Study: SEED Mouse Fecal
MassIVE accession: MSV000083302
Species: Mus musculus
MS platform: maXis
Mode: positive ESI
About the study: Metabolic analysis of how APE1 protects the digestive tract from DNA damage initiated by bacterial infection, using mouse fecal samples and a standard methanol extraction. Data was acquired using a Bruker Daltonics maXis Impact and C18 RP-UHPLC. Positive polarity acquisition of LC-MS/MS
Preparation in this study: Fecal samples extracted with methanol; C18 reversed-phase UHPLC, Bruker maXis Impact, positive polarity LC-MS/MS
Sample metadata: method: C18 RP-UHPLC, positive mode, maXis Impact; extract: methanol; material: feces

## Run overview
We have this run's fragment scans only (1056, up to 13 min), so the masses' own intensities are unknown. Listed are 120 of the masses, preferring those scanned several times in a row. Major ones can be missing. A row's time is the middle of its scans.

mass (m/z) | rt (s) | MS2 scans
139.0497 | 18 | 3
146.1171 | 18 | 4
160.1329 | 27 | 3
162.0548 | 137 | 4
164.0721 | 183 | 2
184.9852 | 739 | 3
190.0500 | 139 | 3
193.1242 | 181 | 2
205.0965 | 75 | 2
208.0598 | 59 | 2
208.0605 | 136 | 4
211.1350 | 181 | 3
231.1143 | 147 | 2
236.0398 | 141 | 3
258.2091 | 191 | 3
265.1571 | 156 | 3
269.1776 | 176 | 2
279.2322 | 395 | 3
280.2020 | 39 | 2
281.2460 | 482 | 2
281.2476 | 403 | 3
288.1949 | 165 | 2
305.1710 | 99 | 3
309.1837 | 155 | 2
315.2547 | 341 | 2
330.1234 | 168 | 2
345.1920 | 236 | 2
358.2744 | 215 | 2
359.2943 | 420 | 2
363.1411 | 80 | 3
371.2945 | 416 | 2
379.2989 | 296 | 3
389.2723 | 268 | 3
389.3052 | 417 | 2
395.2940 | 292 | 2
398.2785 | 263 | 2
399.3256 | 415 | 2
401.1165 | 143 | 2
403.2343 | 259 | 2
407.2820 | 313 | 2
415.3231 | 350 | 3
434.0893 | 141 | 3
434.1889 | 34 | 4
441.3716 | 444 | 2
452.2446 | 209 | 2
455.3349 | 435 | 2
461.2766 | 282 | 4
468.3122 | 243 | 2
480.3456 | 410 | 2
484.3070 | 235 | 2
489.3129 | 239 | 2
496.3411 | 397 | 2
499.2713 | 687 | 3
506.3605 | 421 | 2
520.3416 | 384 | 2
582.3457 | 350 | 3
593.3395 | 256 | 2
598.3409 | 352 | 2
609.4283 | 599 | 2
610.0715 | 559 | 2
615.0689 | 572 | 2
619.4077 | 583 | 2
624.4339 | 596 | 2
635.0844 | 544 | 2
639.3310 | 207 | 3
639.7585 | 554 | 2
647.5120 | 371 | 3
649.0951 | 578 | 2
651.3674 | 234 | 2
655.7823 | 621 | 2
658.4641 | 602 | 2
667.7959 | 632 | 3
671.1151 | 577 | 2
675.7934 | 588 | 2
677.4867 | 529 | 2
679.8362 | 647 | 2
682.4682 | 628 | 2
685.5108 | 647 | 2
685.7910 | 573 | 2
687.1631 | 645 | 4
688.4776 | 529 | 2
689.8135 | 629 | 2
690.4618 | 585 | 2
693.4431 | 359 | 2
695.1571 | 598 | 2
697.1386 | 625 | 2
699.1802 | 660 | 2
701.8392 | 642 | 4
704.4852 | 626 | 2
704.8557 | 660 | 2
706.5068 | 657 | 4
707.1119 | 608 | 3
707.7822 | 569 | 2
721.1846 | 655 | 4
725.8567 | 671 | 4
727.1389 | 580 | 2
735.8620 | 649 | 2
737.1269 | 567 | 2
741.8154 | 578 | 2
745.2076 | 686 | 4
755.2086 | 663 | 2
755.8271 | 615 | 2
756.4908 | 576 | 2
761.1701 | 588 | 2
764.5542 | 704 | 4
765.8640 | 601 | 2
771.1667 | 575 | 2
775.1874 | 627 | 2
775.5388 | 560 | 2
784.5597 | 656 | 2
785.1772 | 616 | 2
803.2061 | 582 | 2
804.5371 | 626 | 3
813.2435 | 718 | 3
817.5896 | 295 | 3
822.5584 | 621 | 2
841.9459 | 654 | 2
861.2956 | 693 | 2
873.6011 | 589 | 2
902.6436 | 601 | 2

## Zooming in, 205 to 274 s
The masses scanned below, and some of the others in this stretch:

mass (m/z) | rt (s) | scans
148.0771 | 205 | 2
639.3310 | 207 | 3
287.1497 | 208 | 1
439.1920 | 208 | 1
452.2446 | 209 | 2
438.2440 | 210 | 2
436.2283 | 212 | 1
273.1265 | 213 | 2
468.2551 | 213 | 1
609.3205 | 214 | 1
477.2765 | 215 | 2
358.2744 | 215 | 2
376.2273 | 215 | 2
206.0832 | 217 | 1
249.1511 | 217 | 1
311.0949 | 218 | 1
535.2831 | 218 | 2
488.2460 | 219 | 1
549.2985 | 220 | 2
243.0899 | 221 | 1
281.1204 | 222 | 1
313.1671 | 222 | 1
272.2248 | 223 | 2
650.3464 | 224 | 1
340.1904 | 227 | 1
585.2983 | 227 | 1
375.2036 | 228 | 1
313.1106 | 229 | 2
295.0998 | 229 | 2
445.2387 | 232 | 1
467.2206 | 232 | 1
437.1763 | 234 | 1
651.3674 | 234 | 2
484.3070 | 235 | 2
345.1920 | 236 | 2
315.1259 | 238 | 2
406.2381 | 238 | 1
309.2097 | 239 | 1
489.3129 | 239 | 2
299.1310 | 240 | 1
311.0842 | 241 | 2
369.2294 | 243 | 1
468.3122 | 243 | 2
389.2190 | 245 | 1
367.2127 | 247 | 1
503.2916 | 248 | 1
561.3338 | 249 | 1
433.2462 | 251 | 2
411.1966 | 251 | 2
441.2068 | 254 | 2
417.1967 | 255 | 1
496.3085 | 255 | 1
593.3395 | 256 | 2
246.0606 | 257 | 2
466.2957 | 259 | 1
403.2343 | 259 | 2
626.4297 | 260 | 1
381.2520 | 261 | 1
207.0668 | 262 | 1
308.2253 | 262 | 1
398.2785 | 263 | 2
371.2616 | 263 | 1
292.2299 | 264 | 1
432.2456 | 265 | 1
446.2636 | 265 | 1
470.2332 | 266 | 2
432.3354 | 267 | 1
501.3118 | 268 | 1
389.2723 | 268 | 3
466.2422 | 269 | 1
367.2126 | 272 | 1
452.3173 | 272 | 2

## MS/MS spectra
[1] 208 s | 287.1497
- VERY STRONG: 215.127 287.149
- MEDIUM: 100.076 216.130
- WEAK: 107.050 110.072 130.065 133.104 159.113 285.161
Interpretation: Ion formula probably C12H24NaO6+. This scan alone may not settle the call. Estimated probability 0.81.

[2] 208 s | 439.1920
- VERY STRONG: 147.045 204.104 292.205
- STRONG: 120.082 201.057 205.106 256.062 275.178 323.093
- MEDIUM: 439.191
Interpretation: Ion formula probably C24H27N2O6+. This scan alone may not settle the call. Estimated probability 0.66.

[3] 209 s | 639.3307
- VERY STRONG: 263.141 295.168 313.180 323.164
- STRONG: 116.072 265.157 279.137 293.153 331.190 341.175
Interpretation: Ion C30H47N4O11+, likely [M+H]+ of C30H46N4O11; structure open. This scan alone may not settle the call. Estimated probability 0.74.
Chance of each structure for C30H46N4O11 [M+H]+:
  CC(C)CC(NC(=O)C(NCC(=O)C(O)C(O)C(O)CO)C(C)O)C(=O)NC(Cc1ccccc1)C(=O)N1CCCC1C(=O)O (in silico), p=0.07
  CCC(C)C(NC(=O)C(NCC(=O)C(O)C(O)C(O)CO)C(C)O)C(=O)NC(Cc1ccccc1)C(=O)N1CCCC1C(=O)O (in silico), p=0.06
  something else, p=0.87

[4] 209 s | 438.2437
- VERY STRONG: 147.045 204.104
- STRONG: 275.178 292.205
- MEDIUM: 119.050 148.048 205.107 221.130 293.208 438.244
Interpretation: [M+H]+ of C25H31N3O4; best candidate, uncertain: Dicoumaroyl Spermidine, O=C(C=Cc1ccc(O)cc1)NCCCCNCCCNC(=O)C=Cc1ccc(O)cc1. Estimated probability 0.52.
Chance of each structure for C25H31N3O4 [M+H]+:
  Dicoumaroyl Spermidine, O=C(C=Cc1ccc(O)cc1)NCCCCNCCCNC(=O)C=Cc1ccc(O)cc1, p=0.52
  O=C1CC(c2ccc(O)cc2)NCCCN(C(=O)C=Cc2ccc(O)cc2)CCCCN1, p=0.09
  O=C1CC(c2ccc(O)cc2)NCCCCN(C(=O)C=Cc2ccc(O)cc2)CCCN1 (in silico), p=0.03
  something else, p=0.36

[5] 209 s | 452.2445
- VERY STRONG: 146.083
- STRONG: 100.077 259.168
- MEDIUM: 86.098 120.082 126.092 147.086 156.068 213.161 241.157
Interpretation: Ion C22H34N3O7+, likely [M+H]+ of C22H33N3O7; structure open. Estimated probability 0.88. Class: Carboxylic acids and derivatives.

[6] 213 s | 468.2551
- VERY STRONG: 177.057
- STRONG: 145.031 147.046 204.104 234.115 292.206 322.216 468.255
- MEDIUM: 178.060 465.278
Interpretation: Ion C26H34N3O5+, likely [M+H]+ of C26H33N3O5; structure open. This scan alone may not settle the call. Estimated probability 0.79.
Chance of each structure for C26H33N3O5 [M+H]+:
  COc1cc(C=CC(=O)NCCCNCCCCNC(=O)C=Cc2ccc(O)cc2)ccc1O, p=0.07
  COc1cc(C=CC(=O)NCCCCNCCCNC(=O)C=Cc2ccc(O)cc2)ccc1O, p=0.05
  COc1cc(C=CC(=O)NCCCN(CCCCN)C(=O)C=Cc2ccc(O)cc2)ccc1O, p=0.05
  COc1cc(C=CC(=O)N(CCCN)CCCCNC(=O)C=Cc2ccc(O)cc2)ccc1O, p=0.04
  COc1cc(C=CC(=O)N(CCCCN)CCCNC(=O)C=Cc2ccc(O)cc2)ccc1O, p=0.04
  something else, p=0.75

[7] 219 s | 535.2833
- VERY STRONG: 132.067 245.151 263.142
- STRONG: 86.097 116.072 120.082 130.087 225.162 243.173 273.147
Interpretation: Ion C26H39N4O8+, likely [M+H]+ of C26H38N4O8; structure open. This scan alone may not settle the call. Estimated probability 0.72.

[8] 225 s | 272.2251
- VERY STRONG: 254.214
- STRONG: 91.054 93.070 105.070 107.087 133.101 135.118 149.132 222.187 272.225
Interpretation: Losses from the precursor: H2O to 254.214. Ion formula probably C15H30NO3+. This scan alone may not settle the call. Estimated probability 0.73.

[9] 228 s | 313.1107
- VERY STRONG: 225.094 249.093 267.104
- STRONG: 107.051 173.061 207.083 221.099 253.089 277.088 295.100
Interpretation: Losses from the precursor: H2O to 295.100, 2 H2O to 277.088, CH2O2 to 267.104, CH2O2 + H2O to 249.093. Ion C18H17O5+, likely [M+H]+ of C18H16O5; structure open. Estimated probability 0.90.

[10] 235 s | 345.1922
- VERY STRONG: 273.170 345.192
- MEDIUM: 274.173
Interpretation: Ion C15H30NaO7+, likely [M+Na]+ of C15H30O7; structure open. This scan alone may not settle the call. Estimated probability 0.73.
Chance of each structure for C15H30O7 [M+Na]+:
  CCCCOCCOCCOCCOCCOCCC(=O)O, p=0.29
  something else, p=0.71

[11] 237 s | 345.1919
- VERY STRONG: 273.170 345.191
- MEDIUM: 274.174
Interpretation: Ion C15H30NaO7+, likely [M+Na]+ of C15H30O7; structure open. This scan alone may not settle the call. Estimated probability 0.84.
Chance of each structure for C15H30O7 [M+Na]+:
  CCCCOCCOCCOCCOCCOCCC(=O)O, p=0.33
  something else, p=0.67

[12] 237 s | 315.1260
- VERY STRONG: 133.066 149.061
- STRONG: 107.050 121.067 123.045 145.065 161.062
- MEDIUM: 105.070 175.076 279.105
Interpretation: Losses from the precursor: 2 H2O to 279.105. [M+H]+ of C18H18O5; a weak lead is 5-Hydroxyenterolactone, O=C1OCC(Cc2cccc(O)c2)C1Cc1cc(O)cc(O)c1 or something close to it. Estimated probability 0.51.
Chance of each structure for C18H18O5 [M+H]+:
  5-Hydroxyenterolactone, O=C1OCC(Cc2cccc(O)c2)C1Cc1cc(O)cc(O)c1, p=0.15
  4-Hydroxyenterolactone, O=C1OCC(Cc2cccc(O)c2)C1Cc1ccc(O)c(O)c1, p=0.05
  7-Hydroxyenterolactone, O=C1OCC(Cc2cccc(O)c2)C1C(O)c1cccc(O)c1, p=0.05
  2-Hydroxyenterolactone, O=C1OCC(Cc2cccc(O)c2)C1Cc1cccc(O)c1O, p=0.05
  6'-Hydroxyenterolactone, O=C1OCC(Cc2cc(O)ccc2O)C1Cc1cccc(O)c1, p=0.04
  something else, p=0.66

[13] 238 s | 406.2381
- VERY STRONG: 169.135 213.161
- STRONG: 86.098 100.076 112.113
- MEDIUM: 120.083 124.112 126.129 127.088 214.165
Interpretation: Ion C21H32N3O5+, likely [M+H]+ of C21H31N3O5; structure open. This scan alone may not settle the call. Estimated probability 0.85.

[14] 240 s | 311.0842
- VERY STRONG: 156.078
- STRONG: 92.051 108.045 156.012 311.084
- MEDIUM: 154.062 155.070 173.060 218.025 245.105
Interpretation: [M+H]+ of C12H14N4O4S; best candidate, uncertain: Sulfadimethoxine, COc1cc(NS(=O)(=O)c2ccc(N)cc2)nc(OC)n1. Estimated probability 0.69. Class: Benzene and substituted derivatives. This scan alone may not settle the call.
Chance of each structure for C12H14N4O4S [M+H]+:
  Sulfadimethoxine, COc1cc(NS(=O)(=O)c2ccc(N)cc2)nc(OC)n1, p=0.69
  sulphamoprine, COc1cc(OC)nc(NS(=O)(=O)c2ccc(N)cc2)n1, p=0.08
  Sulfadoxine, COc1ncnc(NS(=O)(=O)c2ccc(N)cc2)c1OC, p=0.04
  something else, p=0.19

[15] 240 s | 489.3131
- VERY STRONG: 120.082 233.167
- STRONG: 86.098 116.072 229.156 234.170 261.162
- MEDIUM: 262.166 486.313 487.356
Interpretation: Ion C26H41N4O5+, likely [M+H]+ of C26H40N4O5; structure open. Estimated probability 0.81. Class: Polypeptides. This scan alone may not settle the call.

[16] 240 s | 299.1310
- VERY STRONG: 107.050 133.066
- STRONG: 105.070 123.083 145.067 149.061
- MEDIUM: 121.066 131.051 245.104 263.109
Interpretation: [M+H]+ of C18H18O4; best candidate, uncertain: Enterolactone, O=C1OCC(Cc2cccc(O)c2)C1Cc1cccc(O)c1. Estimated probability 0.57.
Chance of each structure for C18H18O4 [M+H]+:
  Enterolactone, O=C1OCC(Cc2cccc(O)c2)C1Cc1cccc(O)c1, p=0.57
  4,5-bis[(3-hydroxyphenyl)methyl]oxolan-3-one, O=C1COC(Cc2cccc(O)c2)C1Cc1cccc(O)c1, p=0.13
  something else, p=0.30

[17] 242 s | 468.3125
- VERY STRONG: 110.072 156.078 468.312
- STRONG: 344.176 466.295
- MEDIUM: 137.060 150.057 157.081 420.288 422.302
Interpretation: Ion formula probably C24H42N3O6+. This scan alone may not settle the call. Estimated probability 0.74.

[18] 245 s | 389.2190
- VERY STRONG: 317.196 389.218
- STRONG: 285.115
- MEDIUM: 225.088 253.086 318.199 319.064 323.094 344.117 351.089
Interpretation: Ion formula probably C17H34NaO8+. This scan alone may not settle the call. Estimated probability 0.81.
Chance of each structure for C17H34O8 [M+Na]+:
  CCCCOCCOCCOCCOCCOCCOCCC(=O)O, p=0.20
  something else, p=0.80

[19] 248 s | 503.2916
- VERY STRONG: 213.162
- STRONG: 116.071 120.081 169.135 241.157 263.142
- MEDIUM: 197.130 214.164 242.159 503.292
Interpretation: Ion C26H39N4O6+, likely [M+H]+ of C26H38N4O6; structure open. This scan alone may not settle the call. Estimated probability 0.83.

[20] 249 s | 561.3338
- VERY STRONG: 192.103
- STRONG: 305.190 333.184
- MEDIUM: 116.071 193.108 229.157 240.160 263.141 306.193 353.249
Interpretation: Ion formula probably C29H45N4O7+. Estimated probability 0.62.

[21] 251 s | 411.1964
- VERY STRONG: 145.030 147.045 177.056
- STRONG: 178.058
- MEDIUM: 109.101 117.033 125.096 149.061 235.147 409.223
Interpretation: [M+H]+ of C23H26N2O5; best candidate, uncertain: COc1cc(C=CC(=O)NCCCCNC(=O)C=Cc2ccc(O)cc2)ccc1O. Estimated probability 0.66. Class: Cinnamic acids and derivatives. This scan alone may not settle the call.
Chance of each structure for C23H26N2O5 [M+H]+:
  COc1cc(C=CC(=O)NCCCCNC(=O)C=Cc2ccc(O)cc2)ccc1O, p=0.66
  something else, p=0.34

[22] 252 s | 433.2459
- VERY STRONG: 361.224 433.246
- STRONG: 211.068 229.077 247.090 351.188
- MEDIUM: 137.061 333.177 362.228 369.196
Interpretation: Ion formula probably C19H38NaO9+. This scan alone may not settle the call.

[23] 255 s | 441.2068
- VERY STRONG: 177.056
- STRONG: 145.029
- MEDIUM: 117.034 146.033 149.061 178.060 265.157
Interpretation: [M+H]+ of C24H28N2O6; best candidate, uncertain: Diferuloyl putrescine, COc1cc(C=CC(=O)NCCCCNC(=O)C=Cc2ccc(O)c(OC)c2)ccc1O. This scan alone may not settle the call. Estimated probability 0.57.
Chance of each structure for C24H28N2O6 [M+H]+:
  Diferuloyl putrescine, COc1cc(C=CC(=O)NCCCCNC(=O)C=Cc2ccc(O)c(OC)c2)ccc1O, p=0.57
  something else, p=0.43

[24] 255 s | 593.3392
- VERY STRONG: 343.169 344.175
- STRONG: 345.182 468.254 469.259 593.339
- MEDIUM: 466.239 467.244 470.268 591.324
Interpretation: Ion C33H45N4O6+, likely [M+H]+ of C33H44N4O6; structure open. This scan alone may not settle the call. Estimated probability 0.70.
Chance of each structure for C33H44N4O6 [M+H]+:
  CCC1=C(C)C(=O)NC1CC1=NC(=Cc2[nH]c(CC3NC(=O)C(CC)C3C)c(C)c2CCC(=O)O)C(CCC(=O)O)=C1C (in silico), p=0.09
  CCC=C(C)C(Cc1[nH]c(C=C2N=C(CC3NC(=O)C(C)=C3CC)C(C)=C2CCC(=O)O)c(CCC(=O)O)c1C)NC=O, p=0.03
  something else, p=0.88

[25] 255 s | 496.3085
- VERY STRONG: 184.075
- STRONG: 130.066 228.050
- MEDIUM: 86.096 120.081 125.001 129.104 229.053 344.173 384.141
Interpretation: Ion C23H47NO8P+, likely [M+H]+ of C23H46NO8P; structure open. This scan alone may not settle the call. Estimated probability 0.86.

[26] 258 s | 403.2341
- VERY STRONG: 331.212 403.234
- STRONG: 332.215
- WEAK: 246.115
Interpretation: Ion C18H36NaO8+, likely [M+Na]+ of C18H36O8; structure open. Estimated probability 0.85.

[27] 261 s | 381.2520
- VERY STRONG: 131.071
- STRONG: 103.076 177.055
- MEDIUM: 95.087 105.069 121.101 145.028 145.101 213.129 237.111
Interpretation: Comes out with scan 26, and the two masses fit one molecule, C18H36O8, as [M+Na]+ there and [M+H]+ here. So this ion is probably C18H37O8+.

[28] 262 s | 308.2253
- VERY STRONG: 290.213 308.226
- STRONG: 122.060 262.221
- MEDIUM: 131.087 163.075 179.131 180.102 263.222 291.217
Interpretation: Losses from the precursor: H2O to 290.213, CH2O2 to 262.221. Ion C18H30NO3+, likely [M+H]+ of C18H29NO3; structure open. This scan alone may not settle the call. Estimated probability 0.84.

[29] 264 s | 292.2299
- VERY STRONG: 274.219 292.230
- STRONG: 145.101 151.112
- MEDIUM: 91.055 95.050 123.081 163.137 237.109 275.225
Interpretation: Losses from the precursor: H2O to 274.219. Ion formula probably C18H30NO2+. Estimated probability 0.79.

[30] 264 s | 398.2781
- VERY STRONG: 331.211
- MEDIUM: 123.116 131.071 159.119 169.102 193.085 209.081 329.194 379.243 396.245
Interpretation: Comes out with scan 26, and together they fit one molecule, C18H36O8, as [M+Na]+ there and [M+NH4]+ here. That would make the ion C18H40NO8+.

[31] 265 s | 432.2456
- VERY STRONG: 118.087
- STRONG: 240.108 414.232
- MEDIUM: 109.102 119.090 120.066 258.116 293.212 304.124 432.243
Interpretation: Losses from the precursor: H2O to 414.232. Ion formula probably C21H38NO6S+. This scan alone may not settle the call. Estimated probability 0.61.

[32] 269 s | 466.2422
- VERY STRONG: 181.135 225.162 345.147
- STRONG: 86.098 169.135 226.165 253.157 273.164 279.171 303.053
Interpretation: Ion C23H36N3O5S+, likely [M+H]+ of C23H35N3O5S; structure open. Estimated probability 0.86.

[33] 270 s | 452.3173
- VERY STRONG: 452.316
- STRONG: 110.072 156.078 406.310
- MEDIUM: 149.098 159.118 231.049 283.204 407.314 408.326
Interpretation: Losses from the precursor: CO2 to 408.326, CH2O2 to 406.310. Ion formula probably C24H42N3O5+. This scan alone may not settle the call. Estimated probability 0.84.

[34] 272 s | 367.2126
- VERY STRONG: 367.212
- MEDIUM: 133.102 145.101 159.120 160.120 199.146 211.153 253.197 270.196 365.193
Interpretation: Ion formula probably C20H31O6+. This scan alone may not settle the call. Estimated probability 0.74.

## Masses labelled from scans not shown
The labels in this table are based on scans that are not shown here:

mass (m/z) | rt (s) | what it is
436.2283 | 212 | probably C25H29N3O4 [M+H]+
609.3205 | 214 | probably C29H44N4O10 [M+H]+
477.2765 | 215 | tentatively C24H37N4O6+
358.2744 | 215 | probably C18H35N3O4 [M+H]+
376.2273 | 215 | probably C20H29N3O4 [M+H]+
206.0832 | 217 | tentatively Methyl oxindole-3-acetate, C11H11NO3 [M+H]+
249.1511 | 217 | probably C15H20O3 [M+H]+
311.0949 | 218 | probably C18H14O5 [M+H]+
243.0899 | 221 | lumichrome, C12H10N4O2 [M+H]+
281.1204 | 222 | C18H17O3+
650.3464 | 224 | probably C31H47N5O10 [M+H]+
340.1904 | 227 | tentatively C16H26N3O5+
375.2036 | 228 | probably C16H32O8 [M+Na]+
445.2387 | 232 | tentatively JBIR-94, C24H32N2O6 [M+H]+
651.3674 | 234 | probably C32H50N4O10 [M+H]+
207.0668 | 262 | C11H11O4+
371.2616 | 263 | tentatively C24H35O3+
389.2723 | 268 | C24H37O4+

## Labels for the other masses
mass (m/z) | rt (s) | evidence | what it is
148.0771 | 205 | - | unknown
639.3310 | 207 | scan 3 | probably C30H46N4O11 [M+H]+
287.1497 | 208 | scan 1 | tentatively C12H24NaO6+
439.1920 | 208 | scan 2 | tentatively C24H27N2O6+
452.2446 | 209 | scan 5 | probably C22H33N3O7 [M+H]+
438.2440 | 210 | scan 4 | tentatively Dicoumaroyl Spermidine, C25H31N3O4 [M+H]+
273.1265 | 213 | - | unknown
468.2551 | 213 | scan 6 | probably C26H33N3O5 [M+H]+
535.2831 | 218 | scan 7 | probably C26H38N4O8 [M+H]+
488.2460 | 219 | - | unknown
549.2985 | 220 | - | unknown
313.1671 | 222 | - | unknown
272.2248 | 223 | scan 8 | tentatively C15H30NO3+
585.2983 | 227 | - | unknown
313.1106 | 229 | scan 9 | probably C18H16O5 [M+H]+
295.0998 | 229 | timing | probably [M+H-H2O]+ of the molecule that gives 313.1106 (C18H16O5)
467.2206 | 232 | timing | probably [M+Na]+ of the molecule that gives 445.2387 (tentatively JBIR-94)
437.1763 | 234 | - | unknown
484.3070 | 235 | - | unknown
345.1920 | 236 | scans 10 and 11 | probably C15H30O7 [M+Na]+
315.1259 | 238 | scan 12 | tentatively 5-Hydroxyenterolactone or an isomer, C18H18O5 [M+H]+
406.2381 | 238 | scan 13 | probably C21H31N3O5 [M+H]+
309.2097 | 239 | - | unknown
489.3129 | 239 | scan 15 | probably C26H40N4O5 [M+H]+
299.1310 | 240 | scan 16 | tentatively Enterolactone, C18H18O4 [M+H]+
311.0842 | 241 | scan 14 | tentatively Sulfadimethoxine, C12H14N4O4S [M+H]+, often an added standard
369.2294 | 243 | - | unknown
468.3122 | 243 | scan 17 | tentatively C24H42N3O6+
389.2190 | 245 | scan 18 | tentatively C17H34NaO8+
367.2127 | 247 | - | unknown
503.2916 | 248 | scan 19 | probably C26H38N4O6 [M+H]+
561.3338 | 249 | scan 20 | tentatively C29H45N4O7+
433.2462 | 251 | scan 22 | tentatively C19H38NaO9+
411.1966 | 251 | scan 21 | tentatively COc1cc(C=CC(=O)NCCCCNC(=O)C=Cc2ccc(O)cc2)ccc1O, C23H26N2O5 [M+H]+
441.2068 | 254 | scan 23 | tentatively Diferuloyl putrescine, C24H28N2O6 [M+H]+
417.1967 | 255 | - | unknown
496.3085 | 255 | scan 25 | probably C23H46NO8P [M+H]+
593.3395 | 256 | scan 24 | probably C33H44N4O6 [M+H]+
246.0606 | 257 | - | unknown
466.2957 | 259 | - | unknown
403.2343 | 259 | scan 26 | probably C18H36O8 [M+Na]+
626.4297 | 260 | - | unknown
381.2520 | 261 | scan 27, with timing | probably [M+H]+ of the molecule that gives 403.2343 (C18H36O8)
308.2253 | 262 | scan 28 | probably C18H29NO3 [M+H]+
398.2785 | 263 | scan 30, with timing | probably [M+NH4]+ of the molecule that gives 403.2343 (C18H36O8)
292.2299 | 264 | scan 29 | tentatively C18H30NO2+
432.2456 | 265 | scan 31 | tentatively C21H38NO6S+
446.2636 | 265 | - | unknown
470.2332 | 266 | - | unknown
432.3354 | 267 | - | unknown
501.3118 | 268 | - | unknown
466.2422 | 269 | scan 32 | probably C23H35N3O5S [M+H]+
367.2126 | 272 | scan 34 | tentatively C20H31O6+
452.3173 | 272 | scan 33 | tentatively C24H42N3O5+

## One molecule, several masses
- At 229 s, 2 masses probably come from one molecule, C18H16O5: 313.1106 [M+H]+ and 295.0998 [M+H-H2O]+.
- At 232 s, 2 masses probably come from one molecule, tentatively JBIR-94 (C24H32N2O6): 445.2387 [M+H]+ and 467.2206 [M+Na]+.
- At 259 s, 3 masses probably come from one molecule, C18H36O8: 403.2343 [M+Na]+, 381.2520 [M+H]+ and 398.2785 [M+NH4]+.